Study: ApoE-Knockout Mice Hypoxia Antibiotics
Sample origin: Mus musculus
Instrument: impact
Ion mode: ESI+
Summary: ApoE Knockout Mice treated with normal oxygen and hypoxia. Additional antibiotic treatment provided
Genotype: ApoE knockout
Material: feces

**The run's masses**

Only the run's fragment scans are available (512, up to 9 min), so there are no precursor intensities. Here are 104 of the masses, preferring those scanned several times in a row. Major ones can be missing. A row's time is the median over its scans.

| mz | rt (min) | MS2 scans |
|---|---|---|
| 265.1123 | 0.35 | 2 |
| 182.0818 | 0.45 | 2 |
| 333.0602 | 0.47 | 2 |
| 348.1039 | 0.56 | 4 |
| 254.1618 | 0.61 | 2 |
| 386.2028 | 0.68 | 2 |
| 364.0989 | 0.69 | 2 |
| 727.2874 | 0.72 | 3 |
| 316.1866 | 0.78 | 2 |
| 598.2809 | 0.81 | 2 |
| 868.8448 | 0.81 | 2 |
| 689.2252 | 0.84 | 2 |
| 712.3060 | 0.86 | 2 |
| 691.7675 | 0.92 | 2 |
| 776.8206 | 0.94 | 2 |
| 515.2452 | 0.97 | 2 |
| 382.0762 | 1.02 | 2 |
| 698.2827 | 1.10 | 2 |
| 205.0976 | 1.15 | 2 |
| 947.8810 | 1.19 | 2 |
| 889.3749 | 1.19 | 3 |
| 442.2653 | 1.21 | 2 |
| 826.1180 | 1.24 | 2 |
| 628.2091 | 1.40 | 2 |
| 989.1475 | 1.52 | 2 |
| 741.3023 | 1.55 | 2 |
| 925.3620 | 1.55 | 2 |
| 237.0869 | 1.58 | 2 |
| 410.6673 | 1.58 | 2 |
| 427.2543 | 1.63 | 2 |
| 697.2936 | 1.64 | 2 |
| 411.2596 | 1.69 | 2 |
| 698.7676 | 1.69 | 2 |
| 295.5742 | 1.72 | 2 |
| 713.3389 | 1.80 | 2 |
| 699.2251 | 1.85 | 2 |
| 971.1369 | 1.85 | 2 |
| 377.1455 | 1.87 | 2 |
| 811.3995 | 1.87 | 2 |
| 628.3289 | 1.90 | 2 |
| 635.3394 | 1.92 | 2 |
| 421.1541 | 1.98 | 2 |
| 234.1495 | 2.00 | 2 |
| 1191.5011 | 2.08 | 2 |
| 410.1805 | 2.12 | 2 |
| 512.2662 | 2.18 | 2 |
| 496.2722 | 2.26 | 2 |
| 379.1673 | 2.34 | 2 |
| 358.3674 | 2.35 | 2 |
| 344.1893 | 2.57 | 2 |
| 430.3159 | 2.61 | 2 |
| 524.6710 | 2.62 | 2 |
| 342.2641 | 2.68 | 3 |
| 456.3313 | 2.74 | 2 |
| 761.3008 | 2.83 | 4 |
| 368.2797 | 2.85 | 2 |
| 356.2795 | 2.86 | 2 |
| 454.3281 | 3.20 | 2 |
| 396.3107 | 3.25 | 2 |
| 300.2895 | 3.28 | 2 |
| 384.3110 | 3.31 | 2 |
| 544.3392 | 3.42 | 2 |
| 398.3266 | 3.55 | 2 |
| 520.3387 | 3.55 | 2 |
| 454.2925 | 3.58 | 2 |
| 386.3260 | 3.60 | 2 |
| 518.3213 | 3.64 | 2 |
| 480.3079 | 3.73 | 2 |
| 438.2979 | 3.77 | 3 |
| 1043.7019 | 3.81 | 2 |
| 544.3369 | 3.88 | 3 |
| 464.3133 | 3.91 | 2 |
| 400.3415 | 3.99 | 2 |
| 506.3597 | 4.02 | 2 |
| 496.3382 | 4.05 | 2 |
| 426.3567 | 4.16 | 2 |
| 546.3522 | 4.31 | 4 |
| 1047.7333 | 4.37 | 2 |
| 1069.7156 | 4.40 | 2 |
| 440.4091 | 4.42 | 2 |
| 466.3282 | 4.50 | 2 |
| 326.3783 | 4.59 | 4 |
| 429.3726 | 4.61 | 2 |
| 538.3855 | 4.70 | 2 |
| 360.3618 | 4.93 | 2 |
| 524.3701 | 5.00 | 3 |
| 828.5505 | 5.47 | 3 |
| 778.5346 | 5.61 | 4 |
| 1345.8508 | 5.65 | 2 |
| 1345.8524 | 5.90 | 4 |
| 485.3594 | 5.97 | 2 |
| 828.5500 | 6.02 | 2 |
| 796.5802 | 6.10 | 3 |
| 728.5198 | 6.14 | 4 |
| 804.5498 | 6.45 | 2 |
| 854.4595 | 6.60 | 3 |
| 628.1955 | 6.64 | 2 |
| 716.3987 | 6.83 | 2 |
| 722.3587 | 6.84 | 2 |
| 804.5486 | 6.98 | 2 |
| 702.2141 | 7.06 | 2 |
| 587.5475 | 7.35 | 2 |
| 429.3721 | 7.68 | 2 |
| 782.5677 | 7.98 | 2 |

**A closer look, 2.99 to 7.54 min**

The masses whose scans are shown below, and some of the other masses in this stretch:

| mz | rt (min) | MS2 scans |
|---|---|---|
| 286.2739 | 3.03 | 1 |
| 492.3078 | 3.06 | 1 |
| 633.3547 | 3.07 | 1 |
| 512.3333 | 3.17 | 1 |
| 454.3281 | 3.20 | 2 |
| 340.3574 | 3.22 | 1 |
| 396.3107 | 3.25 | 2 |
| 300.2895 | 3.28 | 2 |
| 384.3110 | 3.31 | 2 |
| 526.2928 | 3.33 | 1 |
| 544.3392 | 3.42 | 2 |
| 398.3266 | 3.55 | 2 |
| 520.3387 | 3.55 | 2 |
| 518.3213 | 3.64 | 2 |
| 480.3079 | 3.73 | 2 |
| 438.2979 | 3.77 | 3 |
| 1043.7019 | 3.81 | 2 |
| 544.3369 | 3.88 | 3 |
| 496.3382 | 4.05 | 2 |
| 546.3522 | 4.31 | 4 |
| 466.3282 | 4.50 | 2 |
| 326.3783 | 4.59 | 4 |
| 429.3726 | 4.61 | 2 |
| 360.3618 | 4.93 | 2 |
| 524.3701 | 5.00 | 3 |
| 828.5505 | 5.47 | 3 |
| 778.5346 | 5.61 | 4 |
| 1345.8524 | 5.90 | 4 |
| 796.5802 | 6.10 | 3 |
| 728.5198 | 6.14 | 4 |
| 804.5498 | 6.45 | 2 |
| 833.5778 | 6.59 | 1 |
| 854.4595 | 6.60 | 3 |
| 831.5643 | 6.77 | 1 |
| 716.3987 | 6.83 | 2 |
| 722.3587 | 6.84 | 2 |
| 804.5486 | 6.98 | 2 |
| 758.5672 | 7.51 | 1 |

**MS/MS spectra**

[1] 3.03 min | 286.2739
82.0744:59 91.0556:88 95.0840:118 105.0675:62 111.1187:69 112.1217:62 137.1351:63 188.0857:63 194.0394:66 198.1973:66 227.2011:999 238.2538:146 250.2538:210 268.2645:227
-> Ion C17H36NO2+, likely [M+H]+ of C17H35NO2; structure open. Estimated probability 0.83.
Assigned peaks:
- m/z 227.2011 C14H27O2+ (loss of C3H9N)
- m/z 238.2538 C16H32N+ (loss of CH4O2)
- m/z 250.2538 C17H32N+ (loss of 2 H2O)
- m/z 268.2645 C17H34NO+ (loss of H2O)

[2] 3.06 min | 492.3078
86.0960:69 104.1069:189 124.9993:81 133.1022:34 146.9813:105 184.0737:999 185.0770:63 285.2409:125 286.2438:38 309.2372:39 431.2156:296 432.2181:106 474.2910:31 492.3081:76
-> Tentatively the lipid LPC 16:2 (C24H46NO7P, [M+H]+). Estimated probability 0.51.
Assigned peaks:
- m/z 86.0960 C5H12N+
- m/z 104.1069 C5H14NO+
- m/z 124.9993 C2H6O4P+
- m/z 184.0737 C5H15NO4P+
- m/z 285.2409 C17H33O3+
- m/z 492.3081 precursor

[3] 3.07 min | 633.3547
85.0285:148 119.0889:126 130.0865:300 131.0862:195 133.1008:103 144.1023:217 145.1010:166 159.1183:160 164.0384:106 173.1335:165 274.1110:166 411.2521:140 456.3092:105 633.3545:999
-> Fragments with one fitting formula: 173.1335 C13H17+, 145.1010 C11H13+, 144.1023 C7H14NO2+, 133.1008 C10H13+, 131.0862 C10H11+, 130.0865 C6H12NO2+, 85.0285 C4H5O2+.

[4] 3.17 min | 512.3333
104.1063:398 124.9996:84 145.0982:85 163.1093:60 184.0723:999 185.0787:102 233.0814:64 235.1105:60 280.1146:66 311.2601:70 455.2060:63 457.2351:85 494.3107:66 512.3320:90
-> Ion C24H51NO8P+, likely [M+H]+ of C24H50NO8P; structure open. Estimated probability 0.77. Likely class: Glycerophospholipids.
Assigned peaks:
- m/z 104.1063 C5H14NO+
- m/z 124.9996 C2H6O4P+
- m/z 184.0723 C5H15NO4P+
- m/z 233.0814 C13H13O4+
- m/z 311.2601 C19H35O3+
- m/z 512.3320 precursor

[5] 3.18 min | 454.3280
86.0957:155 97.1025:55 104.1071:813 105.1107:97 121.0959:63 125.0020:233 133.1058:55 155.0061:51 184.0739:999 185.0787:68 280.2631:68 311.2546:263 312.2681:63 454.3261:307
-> Likely the lipid LPC O-14:0 (C22H48NO6P, [M+H]+). This scan alone may not settle the call. Estimated probability 0.72.
Assigned peaks:
- m/z 86.0957 C5H12N+
- m/z 104.1071 C5H14NO+
- m/z 184.0739 C5H15NO4P+
- m/z 454.3261 precursor

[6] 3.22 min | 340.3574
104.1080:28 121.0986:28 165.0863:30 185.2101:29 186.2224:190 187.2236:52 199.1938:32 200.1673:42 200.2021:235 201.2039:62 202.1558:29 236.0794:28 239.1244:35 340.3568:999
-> Ion C22H46NO+, likely [M]+ of C22H46NO; structure open. This scan alone may not settle the call. Estimated probability 0.88.
Structure candidates for C22H46NO [M]+, most likely first:
- CCCCCCCCCC[N+](C)(C)CCCCCCCCC(C)=O (in silico) 19%
- not listed 81%
Assigned peaks:
- m/z 104.1080 C5H14NO+
- m/z 186.2224 C12H28N+
- m/z 200.2021 C12H26NO+
- m/z 340.3568 precursor

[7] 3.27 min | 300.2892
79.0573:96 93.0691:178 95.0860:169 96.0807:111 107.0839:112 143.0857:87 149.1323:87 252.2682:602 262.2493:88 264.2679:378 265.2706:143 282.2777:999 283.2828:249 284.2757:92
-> Tentatively the lipid SPB 18:1;O2 (C18H37NO2, [M+H]+). Estimated probability 0.58.
Assigned peaks:
- m/z 93.0691 C7H9+
- m/z 95.0860 C7H11+
- m/z 96.0807 C6H10N+
- m/z 149.1323 C11H17+
- m/z 252.2682 C17H34N+ (loss of CH4O2)
- m/z 264.2679 C18H34N+ (loss of 2 H2O)
- m/z 282.2777 C18H36NO+ (loss of H2O)

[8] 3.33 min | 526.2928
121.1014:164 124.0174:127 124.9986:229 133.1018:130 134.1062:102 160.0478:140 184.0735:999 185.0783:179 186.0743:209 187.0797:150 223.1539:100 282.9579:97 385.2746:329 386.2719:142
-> Composition C27H45NO7P+; not identified further. This scan alone may not settle the call. Estimated probability 0.94.
Assigned peaks:
- m/z 121.1014 C9H13+
- m/z 133.1018 C10H13+
- m/z 184.0735 C5H15NO4P+
- m/z 385.2746 C25H37O3+

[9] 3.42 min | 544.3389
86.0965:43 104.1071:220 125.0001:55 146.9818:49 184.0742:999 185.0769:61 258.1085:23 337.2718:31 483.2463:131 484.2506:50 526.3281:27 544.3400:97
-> Likely the lipid LPC 20:4 (C28H50NO7P, [M+H]+). Estimated probability 0.88.
Assigned peaks:
- m/z 86.0965 C5H12N+
- m/z 104.1071 C5H14NO+
- m/z 125.0001 C2H6O4P+
- m/z 184.0742 C5H15NO4P+
- m/z 544.3400 precursor

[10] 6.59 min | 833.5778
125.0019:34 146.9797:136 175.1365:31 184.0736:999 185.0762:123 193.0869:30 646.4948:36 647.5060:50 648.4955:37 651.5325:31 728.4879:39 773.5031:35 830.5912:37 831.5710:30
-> Best ion formula, uncertain: C47H82N2O8P+.
Assigned peaks:
- m/z 184.0736 C5H15NO4P+
- m/z 647.5060 C43H67O4+

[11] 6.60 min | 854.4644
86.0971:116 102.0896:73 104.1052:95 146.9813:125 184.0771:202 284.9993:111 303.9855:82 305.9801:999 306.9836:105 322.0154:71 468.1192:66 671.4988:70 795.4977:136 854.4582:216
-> Fragments with one fitting formula: 86.0971 C5H12N+.

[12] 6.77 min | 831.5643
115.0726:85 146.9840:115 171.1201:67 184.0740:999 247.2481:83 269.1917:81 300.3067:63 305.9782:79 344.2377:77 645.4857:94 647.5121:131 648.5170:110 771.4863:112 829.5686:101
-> Likely the lipid PE 42:9 (C47H76NO8P, [M+NH4]+). Estimated probability 0.76.
Assigned peaks:
- m/z 146.9840 C4H4O4P+
- m/z 184.0740 C5H15NO4P+
- m/z 269.1917 C19H25O+
- m/z 344.2377 C25H30N+
- m/z 771.4863 C44H70NO8P+•

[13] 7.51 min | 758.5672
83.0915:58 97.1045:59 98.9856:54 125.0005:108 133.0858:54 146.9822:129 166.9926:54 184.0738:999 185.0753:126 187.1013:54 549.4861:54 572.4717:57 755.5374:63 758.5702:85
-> Ion C42H81NO8P+, likely [M+H]+ of C42H80NO8P; structure open. Estimated probability 0.98. Likely class: Glycerophospholipids.
Assigned peaks:
- m/z 125.0005 C2H6O4P+
- m/z 184.0738 C5H15NO4P+
- m/z 549.4861 C35H65O4+
- m/z 758.5702 precursor

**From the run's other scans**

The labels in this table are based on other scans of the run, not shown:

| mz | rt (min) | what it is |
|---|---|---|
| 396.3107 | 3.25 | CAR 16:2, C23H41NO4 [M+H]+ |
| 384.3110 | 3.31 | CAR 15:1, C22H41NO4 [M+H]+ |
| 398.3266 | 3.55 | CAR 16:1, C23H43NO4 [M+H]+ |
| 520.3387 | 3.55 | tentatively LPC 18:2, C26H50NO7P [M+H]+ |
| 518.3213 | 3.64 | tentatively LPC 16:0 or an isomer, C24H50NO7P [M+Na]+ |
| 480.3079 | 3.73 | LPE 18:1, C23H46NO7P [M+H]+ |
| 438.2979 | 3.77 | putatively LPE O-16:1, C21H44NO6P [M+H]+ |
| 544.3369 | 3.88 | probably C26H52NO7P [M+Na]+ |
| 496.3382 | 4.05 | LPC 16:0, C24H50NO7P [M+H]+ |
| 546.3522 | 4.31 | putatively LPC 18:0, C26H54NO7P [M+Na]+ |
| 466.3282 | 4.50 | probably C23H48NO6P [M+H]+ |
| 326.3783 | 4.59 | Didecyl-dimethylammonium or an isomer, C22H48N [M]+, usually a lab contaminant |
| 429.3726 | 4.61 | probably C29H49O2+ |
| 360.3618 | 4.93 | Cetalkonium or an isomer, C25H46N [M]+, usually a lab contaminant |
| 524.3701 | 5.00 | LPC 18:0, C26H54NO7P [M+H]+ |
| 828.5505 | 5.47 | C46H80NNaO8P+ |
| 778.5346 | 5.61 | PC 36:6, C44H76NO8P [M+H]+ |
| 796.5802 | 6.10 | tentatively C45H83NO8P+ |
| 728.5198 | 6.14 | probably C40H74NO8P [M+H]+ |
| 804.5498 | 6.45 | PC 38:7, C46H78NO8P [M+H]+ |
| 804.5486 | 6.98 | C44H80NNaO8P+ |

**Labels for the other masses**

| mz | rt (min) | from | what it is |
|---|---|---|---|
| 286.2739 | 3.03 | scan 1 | probably C17H35NO2 [M+H]+ |
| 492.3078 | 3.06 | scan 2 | tentatively LPC 16:2, C24H46NO7P [M+H]+ |
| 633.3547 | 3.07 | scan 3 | unlabelled |
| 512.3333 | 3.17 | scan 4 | probably C24H50NO8P [M+H]+ |
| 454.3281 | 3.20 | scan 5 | likely LPC O-14:0, C22H48NO6P [M+H]+ |
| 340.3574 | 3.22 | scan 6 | probably C22H46NO [M]+ |
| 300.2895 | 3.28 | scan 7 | tentatively SPB 18:1;O2, C18H37NO2 [M+H]+ |
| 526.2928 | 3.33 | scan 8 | probably C27H45NO7P+ |
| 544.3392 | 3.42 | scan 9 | likely LPC 20:4, C28H50NO7P [M+H]+ |
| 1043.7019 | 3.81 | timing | probably [2M+H]+ of the molecule that gives 544.3369 (C26H52NO7P) |
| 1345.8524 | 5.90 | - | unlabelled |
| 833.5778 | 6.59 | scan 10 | tentatively C47H82N2O8P+ |
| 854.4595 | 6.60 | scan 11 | unlabelled |
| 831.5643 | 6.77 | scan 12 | likely PE 42:9, C47H76NO8P [M+NH4]+ |
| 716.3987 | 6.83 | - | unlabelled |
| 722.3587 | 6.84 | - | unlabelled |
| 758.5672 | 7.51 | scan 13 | probably C42H80NO8P [M+H]+ |

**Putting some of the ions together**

- At 3.88 min, 2 masses probably come from one molecule, C26H52NO7P: 544.3369 [M+Na]+ and 1043.7019 [2M+H]+.